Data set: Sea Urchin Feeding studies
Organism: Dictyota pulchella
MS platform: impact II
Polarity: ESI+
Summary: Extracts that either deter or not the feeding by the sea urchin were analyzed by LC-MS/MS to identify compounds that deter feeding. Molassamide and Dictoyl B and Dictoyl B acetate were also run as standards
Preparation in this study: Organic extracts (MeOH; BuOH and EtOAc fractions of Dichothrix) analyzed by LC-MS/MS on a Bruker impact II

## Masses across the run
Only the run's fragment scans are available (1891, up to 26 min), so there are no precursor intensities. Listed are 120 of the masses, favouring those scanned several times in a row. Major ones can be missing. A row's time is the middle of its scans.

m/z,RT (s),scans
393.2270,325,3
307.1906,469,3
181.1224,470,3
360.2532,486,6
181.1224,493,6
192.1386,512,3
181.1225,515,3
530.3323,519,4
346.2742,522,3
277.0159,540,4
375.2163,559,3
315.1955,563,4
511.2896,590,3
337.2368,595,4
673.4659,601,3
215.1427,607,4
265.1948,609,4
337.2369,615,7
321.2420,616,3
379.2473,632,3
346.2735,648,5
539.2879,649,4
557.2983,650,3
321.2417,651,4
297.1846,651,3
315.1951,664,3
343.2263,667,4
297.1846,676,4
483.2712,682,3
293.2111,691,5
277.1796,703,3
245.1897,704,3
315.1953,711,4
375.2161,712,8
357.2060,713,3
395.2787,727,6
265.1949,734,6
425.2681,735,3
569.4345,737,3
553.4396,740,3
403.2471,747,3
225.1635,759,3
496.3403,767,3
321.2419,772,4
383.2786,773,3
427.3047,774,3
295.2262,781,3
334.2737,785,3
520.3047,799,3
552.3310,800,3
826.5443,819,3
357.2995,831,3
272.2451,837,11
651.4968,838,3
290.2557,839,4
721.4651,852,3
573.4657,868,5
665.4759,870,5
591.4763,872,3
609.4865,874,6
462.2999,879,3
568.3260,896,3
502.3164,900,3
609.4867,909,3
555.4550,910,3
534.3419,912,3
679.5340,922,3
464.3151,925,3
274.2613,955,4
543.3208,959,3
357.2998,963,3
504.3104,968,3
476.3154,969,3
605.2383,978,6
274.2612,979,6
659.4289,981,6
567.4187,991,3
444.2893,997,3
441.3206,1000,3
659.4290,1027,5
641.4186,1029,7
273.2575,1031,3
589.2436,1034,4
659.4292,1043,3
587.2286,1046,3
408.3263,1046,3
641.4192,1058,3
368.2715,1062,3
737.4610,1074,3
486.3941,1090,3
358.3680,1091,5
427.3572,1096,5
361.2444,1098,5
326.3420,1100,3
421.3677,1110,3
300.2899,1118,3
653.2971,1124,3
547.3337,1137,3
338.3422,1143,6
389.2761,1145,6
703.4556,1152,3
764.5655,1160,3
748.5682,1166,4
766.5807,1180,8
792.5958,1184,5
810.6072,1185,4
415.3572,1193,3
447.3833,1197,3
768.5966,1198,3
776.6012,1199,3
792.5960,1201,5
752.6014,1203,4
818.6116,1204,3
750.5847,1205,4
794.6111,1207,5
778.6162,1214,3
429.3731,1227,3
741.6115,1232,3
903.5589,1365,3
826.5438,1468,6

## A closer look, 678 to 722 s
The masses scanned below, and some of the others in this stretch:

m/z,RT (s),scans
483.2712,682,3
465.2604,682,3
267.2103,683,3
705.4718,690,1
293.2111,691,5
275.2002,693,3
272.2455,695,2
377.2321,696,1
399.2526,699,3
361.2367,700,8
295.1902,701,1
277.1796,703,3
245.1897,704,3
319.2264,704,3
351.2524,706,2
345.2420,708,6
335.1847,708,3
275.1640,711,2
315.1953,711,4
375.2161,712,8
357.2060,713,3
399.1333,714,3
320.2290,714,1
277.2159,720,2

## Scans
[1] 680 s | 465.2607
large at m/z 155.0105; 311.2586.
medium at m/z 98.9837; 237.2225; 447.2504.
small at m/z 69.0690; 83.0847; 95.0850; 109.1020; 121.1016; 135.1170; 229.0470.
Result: Best ion formula, uncertain: C22H42O8P+. Estimated probability 0.61.
Fragment ions:
83.0847 C6H11+
98.9837 H4O4P+
155.0105 C3H8O5P+
229.0470 C6H14O7P+
447.2504 C22H40O7P+ (H2O lost)

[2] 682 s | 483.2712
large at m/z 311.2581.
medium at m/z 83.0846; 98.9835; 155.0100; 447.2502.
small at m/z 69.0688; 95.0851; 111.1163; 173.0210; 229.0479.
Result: Ion C22H44O9P+, likely [M+H]+ of C22H43O9P; structure open. Estimated probability 0.97. Class: Glycerophospholipids.
Fragment ions:
83.0846 C6H11+
98.9835 H4O4P+
155.0100 C3H8O5P+
173.0210 C3H10O6P+
311.2581 C19H35O3+
447.2502 C22H40O7P+ (2 H2O lost)

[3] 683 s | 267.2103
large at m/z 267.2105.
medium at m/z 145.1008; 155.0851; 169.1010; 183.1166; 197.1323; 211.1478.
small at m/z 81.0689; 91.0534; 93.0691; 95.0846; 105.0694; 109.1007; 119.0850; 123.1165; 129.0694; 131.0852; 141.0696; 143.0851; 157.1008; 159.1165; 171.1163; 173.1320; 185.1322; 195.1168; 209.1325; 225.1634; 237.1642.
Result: The ion is C20H27+. Estimated probability 1.00.
Fragment ions:
81.0689 C6H9+
91.0534 C7H7+
93.0691 C7H9+
95.0846 C7H11+
105.0694 C8H9+
109.1007 C8H13+
119.0850 C9H11+
123.1165 C9H15+
129.0694 C10H9+
141.0696 C11H9+
143.0851 C11H11+
155.0851 C12H11+
195.1168 C15H15+ (C5H12 lost)
209.1325 C16H17+ (C4H10 lost)
225.1634 C17H21+ (C3H6 lost)
267.2105 C20H27+ (precursor)

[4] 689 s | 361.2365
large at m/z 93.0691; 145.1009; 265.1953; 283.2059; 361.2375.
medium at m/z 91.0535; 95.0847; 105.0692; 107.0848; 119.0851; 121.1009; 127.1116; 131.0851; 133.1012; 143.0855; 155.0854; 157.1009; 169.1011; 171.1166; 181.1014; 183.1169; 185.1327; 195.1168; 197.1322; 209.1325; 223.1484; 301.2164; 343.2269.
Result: The ion is C22H33O4+. Estimated probability 1.00.
Fragment ions:
91.0535 C7H7+
93.0691 C7H9+
95.0847 C7H11+
105.0692 C8H9+
107.0848 C8H11+
119.0851 C9H11+
127.1116 C8H15O+
143.0855 C11H11+
155.0854 C12H11+
181.1014 C14H13+
195.1168 C15H15+
265.1953 C20H25+
283.2059 C20H27O+ (C2H6O3 lost)
301.2164 C20H29O2+ (C2H4O2 lost)
343.2269 C22H31O3+ (H2O lost)
361.2375 C22H33O4+ (precursor)

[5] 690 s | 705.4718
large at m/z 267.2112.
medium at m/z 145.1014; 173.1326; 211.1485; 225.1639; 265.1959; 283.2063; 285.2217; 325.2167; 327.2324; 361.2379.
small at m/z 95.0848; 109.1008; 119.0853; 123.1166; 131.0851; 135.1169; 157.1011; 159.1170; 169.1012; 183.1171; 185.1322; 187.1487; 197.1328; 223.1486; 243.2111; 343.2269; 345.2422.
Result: Small ions: 123.1166 C9H15+, 119.0853 C9H11+, 109.1008 C8H13+, 95.0848 C7H11+.

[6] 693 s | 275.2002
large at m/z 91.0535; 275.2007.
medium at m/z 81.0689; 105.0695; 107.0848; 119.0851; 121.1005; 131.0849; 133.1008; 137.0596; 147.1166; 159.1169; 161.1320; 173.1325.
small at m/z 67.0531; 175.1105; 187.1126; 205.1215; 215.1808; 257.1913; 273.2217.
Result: The ion is C18H27O2+. Estimated probability 1.00. Class: Fatty Acyls.
Fragment ions:
67.0531 C5H7+
81.0689 C6H9+
91.0535 C7H7+
105.0695 C8H9+
107.0848 C8H11+
119.0851 C9H11+
137.0596 C8H9O2+
161.1320 C12H17+
175.1105 C12H15O+
205.1215 C13H17O2+ (C5H10 lost)
275.2007 C18H27O2+ (precursor)

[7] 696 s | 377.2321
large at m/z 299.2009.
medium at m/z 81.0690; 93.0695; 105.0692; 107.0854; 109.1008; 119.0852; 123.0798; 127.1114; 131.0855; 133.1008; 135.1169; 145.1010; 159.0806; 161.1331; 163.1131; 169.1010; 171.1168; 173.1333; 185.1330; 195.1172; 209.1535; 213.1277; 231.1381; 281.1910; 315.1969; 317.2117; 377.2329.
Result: The ion is C22H33O5+. Estimated probability 1.00.
Fragment ions:
81.0690 C6H9+
93.0695 C7H9+
105.0692 C8H9+
107.0854 C8H11+
109.1008 C8H13+
119.0852 C9H11+
123.0798 C8H11O+
127.1114 C8H15O+
159.0806 C11H11O+
195.1172 C15H15+
209.1535 C13H21O2+
213.1277 C15H17O+
231.1381 C15H19O2+
299.2009 C20H27O2+ (C2H6O3 lost)
377.2329 C22H33O5+ (precursor)

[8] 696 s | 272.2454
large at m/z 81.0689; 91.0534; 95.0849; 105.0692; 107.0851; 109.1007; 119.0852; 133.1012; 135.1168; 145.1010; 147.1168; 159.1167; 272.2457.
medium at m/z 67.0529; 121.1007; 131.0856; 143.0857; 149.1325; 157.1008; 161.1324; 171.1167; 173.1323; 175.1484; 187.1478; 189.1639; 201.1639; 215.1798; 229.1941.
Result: Not annotated.

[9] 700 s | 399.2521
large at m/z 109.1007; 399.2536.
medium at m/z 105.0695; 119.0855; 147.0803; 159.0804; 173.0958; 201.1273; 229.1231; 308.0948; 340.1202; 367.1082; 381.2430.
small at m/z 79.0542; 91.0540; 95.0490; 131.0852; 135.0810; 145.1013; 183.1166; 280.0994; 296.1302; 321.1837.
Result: The ion is C25H35O4+. Estimated probability 1.00. Class: Prenol lipids.
Fragment ions:
79.0542 C6H7+
91.0540 C7H7+
95.0490 C6H7O+
105.0695 C8H9+
109.1007 C8H13+
119.0855 C9H11+
135.0810 C9H11O+
147.0803 C10H11O+
159.0804 C11H11O+
173.0958 C12H13O+
201.1273 C14H17O+
321.1837 C22H25O2+
381.2430 C25H33O3+ (H2O lost)
399.2536 C25H35O4+ (precursor)

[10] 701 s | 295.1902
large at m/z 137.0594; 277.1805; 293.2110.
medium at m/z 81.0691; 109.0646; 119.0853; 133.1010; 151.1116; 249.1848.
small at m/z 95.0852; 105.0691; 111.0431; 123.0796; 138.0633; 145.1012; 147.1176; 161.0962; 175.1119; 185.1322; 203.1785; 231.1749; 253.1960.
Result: Ion C17H27O4+, likely [M+H]+ of C17H26O4; structure open. Estimated probability 0.91.
Fragment ions:
81.0691 C6H9+
95.0852 C7H11+
105.0691 C8H9+
109.0646 C7H9O+
111.0431 C6H7O2+
119.0853 C9H11+
123.0796 C8H11O+
137.0594 C8H9O2+
151.1116 C10H15O+
175.1119 C12H15O+
249.1848 C16H25O2+ (CH2O2 lost)

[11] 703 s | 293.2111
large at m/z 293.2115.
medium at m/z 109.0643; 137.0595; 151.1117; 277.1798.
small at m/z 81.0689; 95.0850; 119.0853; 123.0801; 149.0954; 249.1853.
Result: Best ion formula, uncertain: C18H29O3+. Estimated probability 0.87.
Fragment ions:
81.0689 C6H9+
95.0850 C7H11+
109.0643 C7H9O+
119.0853 C9H11+
123.0801 C8H11O+
137.0595 C8H9O2+
149.0954 C10H13O+
151.1117 C10H15O+
249.1853 C16H25O2+ (C2H4O lost)
277.1798 C17H25O3+ (CH4 lost)
293.2115 C18H29O3+ (precursor)

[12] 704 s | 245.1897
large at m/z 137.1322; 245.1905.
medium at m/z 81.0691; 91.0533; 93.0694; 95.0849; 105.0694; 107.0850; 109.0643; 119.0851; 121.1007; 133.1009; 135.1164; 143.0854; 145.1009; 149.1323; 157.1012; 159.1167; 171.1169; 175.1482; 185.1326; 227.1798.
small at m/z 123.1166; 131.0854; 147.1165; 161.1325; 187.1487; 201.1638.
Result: The ion is C17H25O+. Estimated probability 1.00.
Fragment ions:
81.0691 C6H9+
91.0533 C7H7+
93.0694 C7H9+
95.0849 C7H11+
105.0694 C8H9+
107.0850 C8H11+
109.0643 C7H9O+
119.0851 C9H11+
123.1166 C9H15+
137.1322 C10H17+
143.0854 C11H11+
149.1323 C11H17+ (C6H8O lost)
161.1325 C12H17+ (C5H8O lost)
175.1482 C13H19+ (C4H6O lost)
201.1638 C15H21+ (C2H4O lost)
227.1798 C17H23+ (H2O lost)
245.1905 C17H25O+ (precursor)

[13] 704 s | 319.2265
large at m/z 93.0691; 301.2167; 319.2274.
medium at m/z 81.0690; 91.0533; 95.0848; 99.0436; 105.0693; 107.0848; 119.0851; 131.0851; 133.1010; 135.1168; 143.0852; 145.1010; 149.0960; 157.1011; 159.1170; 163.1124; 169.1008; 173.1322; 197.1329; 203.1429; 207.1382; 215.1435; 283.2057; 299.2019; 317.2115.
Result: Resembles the [M+H]+ spectrum of pregnenolone (CC(=O)C1CCC2C3CC=C4CC(O)CCC4(C)C3CCC12C, m/z 317.2475); the precursor differs by +O -CH2. 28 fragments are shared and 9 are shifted. That gives C20H30O3 ([M+H]+). Treat the relationship as a lead only.
Fragment ions:
81.0690 C6H9+
91.0533 C7H7+
93.0691 C7H9+
95.0848 C7H11+
99.0436 C5H7O2+
105.0693 C8H9+
107.0848 C8H11+
119.0851 C9H11+
143.0852 C11H11+
149.0960 C10H13O+
283.2057 C20H27O+ (2 H2O lost)
301.2167 C20H29O2+ (H2O lost)
319.2274 C20H31O3+ (precursor)

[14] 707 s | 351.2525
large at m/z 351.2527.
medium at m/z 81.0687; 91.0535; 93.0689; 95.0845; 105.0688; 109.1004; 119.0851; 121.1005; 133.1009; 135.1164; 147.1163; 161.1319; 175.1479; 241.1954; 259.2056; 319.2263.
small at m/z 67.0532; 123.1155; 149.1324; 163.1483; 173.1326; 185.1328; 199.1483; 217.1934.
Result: A weak lead: MG 18:4, C21H34O4, [M+H]+. Estimated probability 0.67.
Fragment ions:
67.0532 C5H7+
81.0687 C6H9+
91.0535 C7H7+
93.0689 C7H9+
95.0845 C7H11+
105.0688 C8H9+
109.1004 C8H13+
119.0851 C9H11+
123.1155 C9H15+
149.1324 C11H17+
161.1319 C12H17+
163.1483 C12H19+
175.1479 C13H19+
241.1954 C18H25+
259.2056 C18H27O+ (C3H8O3 lost)
319.2263 C20H31O3+ (CH4O lost)
351.2527 C21H35O4+ (precursor)

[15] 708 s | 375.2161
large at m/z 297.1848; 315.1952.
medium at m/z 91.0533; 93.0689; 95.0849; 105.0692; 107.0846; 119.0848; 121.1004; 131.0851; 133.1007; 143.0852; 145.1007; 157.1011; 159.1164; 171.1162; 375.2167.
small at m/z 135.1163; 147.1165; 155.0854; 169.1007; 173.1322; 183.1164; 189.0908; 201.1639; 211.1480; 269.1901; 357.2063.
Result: The ion is C22H31O5+. Estimated probability 1.00.
Fragment ions:
91.0533 C7H7+
93.0689 C7H9+
95.0849 C7H11+
105.0692 C8H9+
107.0846 C8H11+
119.0848 C9H11+
143.0852 C11H11+
155.0854 C12H11+
189.0908 C12H13O2+
201.1639 C15H21+
269.1901 C19H25O+
297.1848 C20H25O2+ (C2H6O3 lost)
315.1952 C20H27O3+ (C2H4O2 lost)
357.2063 C22H29O4+ (H2O lost)
375.2167 C22H31O5+ (precursor)

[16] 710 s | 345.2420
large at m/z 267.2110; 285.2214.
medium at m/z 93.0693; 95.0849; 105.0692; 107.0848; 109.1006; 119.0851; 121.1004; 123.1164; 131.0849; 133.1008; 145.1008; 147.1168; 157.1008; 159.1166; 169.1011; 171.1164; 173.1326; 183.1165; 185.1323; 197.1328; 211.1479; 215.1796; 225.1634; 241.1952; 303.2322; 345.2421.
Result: The ion is C22H33O3+. Estimated probability 1.00.
Fragment ions:
93.0693 C7H9+
95.0849 C7H11+
105.0692 C8H9+
107.0848 C8H11+
109.1006 C8H13+
119.0851 C9H11+
123.1164 C9H15+
215.1796 C16H23+
225.1634 C17H21+
241.1952 C18H25+
267.2110 C20H27+ (C2H6O3 lost)
285.2214 C20H29O+ (C2H4O2 lost)
303.2322 C20H31O2+ (C2H2O lost)
345.2421 C22H33O3+ (precursor)

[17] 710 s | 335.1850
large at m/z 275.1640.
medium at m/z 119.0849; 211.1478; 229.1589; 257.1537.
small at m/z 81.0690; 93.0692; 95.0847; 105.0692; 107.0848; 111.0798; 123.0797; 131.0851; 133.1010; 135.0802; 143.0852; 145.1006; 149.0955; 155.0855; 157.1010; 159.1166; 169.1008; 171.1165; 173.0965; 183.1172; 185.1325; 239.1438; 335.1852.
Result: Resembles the [M+H]+ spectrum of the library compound (CC(=O)OCC(=CC(=O)O)CCC1C(C=O)=CCC2C(C)(C)CCCC12C, m/z 377.2323); the precursor differs by -C3H6. 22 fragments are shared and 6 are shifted. Likely C19H26O5, observed as [M+H]+. The formula is firmer than the structure.
Fragment ions:
81.0690 C6H9+
93.0692 C7H9+
95.0847 C7H11+
105.0692 C8H9+
107.0848 C8H11+
119.0849 C9H11+
135.0802 C9H11O+
143.0852 C11H11+
155.0855 C12H11+
173.0965 C12H13O+
229.1589 C16H21O+
257.1537 C17H21O2+ (C2H6O3 lost)
275.1640 C17H23O3+ (C2H4O2 lost)
335.1852 C19H27O5+ (precursor)

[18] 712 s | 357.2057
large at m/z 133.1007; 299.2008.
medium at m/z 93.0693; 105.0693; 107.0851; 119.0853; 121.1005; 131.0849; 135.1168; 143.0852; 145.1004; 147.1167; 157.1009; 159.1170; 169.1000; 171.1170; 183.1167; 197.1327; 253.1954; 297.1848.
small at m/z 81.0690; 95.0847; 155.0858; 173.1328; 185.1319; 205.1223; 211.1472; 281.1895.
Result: The ion is C22H29O4+. Estimated probability 0.99.
Fragment ions:
81.0690 C6H9+
93.0693 C7H9+
95.0847 C7H11+
105.0693 C8H9+
107.0851 C8H11+
119.0853 C9H11+
143.0852 C11H11+
155.0858 C12H11+
205.1223 C13H17O2+
253.1954 C19H25+
281.1895 C20H25O+ (C2H4O3 lost)
297.1848 C20H25O2+ (C2H4O2 lost)
299.2008 C20H27O2+ (C2H2O2 lost)

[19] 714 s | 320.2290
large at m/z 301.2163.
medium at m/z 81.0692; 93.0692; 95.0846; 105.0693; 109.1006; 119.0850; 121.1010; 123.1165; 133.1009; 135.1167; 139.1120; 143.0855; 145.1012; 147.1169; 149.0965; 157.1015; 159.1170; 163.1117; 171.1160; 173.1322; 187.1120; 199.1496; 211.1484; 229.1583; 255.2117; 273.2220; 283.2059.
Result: Small ions: 123.1165 C9H15+, 119.0850 C9H11+, 109.1006 C8H13+, 105.0693 C8H9+, 95.0846 C7H11+, 93.0692 C7H9+, 81.0692 C6H9+.

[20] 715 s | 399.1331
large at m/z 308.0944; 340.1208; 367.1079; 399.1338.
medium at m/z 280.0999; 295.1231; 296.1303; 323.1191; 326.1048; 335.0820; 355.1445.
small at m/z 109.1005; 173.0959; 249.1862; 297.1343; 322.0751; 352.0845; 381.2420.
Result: Ion C24H19N2O4+, likely [M+H]+ of C24H18N2O4; structure open. Estimated probability 0.99. Class: Indoles and derivatives.
Fragment ions:
280.0999 C20H12N2+•
295.1231 C21H15N2+
296.1303 C21H16N2+•
308.0944 C21H12N2O+•
326.1048 C21H14N2O2+•
340.1208 C22H16N2O2+•
355.1445 C23H19N2O2+ (CO2 lost)
367.1079 C23H15N2O3+ (CH4O lost)
399.1338 C24H19N2O4+ (precursor)

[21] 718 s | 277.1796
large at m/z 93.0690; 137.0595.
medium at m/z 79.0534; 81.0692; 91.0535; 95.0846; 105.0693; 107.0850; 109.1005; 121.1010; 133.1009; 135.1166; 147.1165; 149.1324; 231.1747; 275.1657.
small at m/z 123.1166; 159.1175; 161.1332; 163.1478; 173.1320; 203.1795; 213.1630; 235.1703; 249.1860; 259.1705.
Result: This mass peaks at the same time as that of scan 10, and together they fit one molecule, C17H26O4, as [M+H]+ there and [M+H-H2O]+ here. So this ion is probably C17H25O3+.
Fragment ions:
79.0534 C6H7+
81.0692 C6H9+
91.0535 C7H7+
93.0690 C7H9+
95.0846 C7H11+
105.0693 C8H9+
107.0850 C8H11+
109.1005 C8H13+
123.1166 C9H15+
137.0595 C8H9O2+
149.1324 C11H17+
163.1478 C12H19+
203.1795 C15H23+ (C2H2O3 lost)
213.1630 C16H21+ (CH2O2 + H2O lost)
231.1747 C16H23O+ (CH2O2 lost)

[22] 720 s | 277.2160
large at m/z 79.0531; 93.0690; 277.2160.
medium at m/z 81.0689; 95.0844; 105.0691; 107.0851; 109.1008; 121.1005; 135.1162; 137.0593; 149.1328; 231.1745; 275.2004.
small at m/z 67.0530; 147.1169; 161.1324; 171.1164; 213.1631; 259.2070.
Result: The ion is C18H29O2+. Estimated probability 1.00. Class: Fatty Acyls.
Fragment ions:
79.0531 C6H7+
81.0689 C6H9+
93.0690 C7H9+
95.0844 C7H11+
105.0691 C8H9+
107.0851 C8H11+
109.1008 C8H13+
137.0593 C8H9O2+
149.1328 C11H17+
161.1324 C12H17+
213.1631 C16H21+
231.1745 C16H23O+ (C2H6O lost)
277.2160 C18H29O2+ (precursor)

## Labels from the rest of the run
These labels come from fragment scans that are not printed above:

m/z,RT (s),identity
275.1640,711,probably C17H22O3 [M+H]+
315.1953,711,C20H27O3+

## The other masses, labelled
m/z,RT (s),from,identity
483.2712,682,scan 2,probably C22H43O9P [M+H]+
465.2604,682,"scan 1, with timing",probably [M+H-H2O]+ of the molecule that gives 483.2712 (C22H43O9P)
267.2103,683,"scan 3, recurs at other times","C20H27+ (perhaps background, or a peak's tail)"
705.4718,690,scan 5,unassigned
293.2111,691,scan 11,tentatively C18H29O3+
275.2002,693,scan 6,C18H27O2+
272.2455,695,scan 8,unassigned
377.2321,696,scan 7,C22H33O5+
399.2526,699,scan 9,C25H35O4+
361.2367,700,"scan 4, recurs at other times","C22H33O4+ (perhaps background, or a peak's tail)"
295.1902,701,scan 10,probably C17H26O4 [M+H]+
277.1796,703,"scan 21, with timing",probably [M+H-H2O]+ of the molecule that gives 295.1902 (C17H26O4)
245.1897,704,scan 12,C17H25O+
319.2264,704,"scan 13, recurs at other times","probably C20H30O3 [M+H]+ (perhaps background, or a peak's tail)"
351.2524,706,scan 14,"tentatively MG 18:4, C21H34O4 [M+H]+"
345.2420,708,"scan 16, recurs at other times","C22H33O3+ (perhaps background, or a peak's tail)"
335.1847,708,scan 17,probably C19H26O5 [M+H]+
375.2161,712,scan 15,C22H31O5+
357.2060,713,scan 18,C22H29O4+
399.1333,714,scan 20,probably C24H18N2O4 [M+H]+
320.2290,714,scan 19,unassigned
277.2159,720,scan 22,C18H29O2+

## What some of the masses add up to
- At 682 s, 2 masses probably come from one molecule, C22H43O9P: 483.2712 [M+H]+ and 465.2604 [M+H-H2O]+.
- At 701 s, 2 masses probably come from one molecule, C17H26O4: 295.1902 [M+H]+ and 277.1796 [M+H-H2O]+.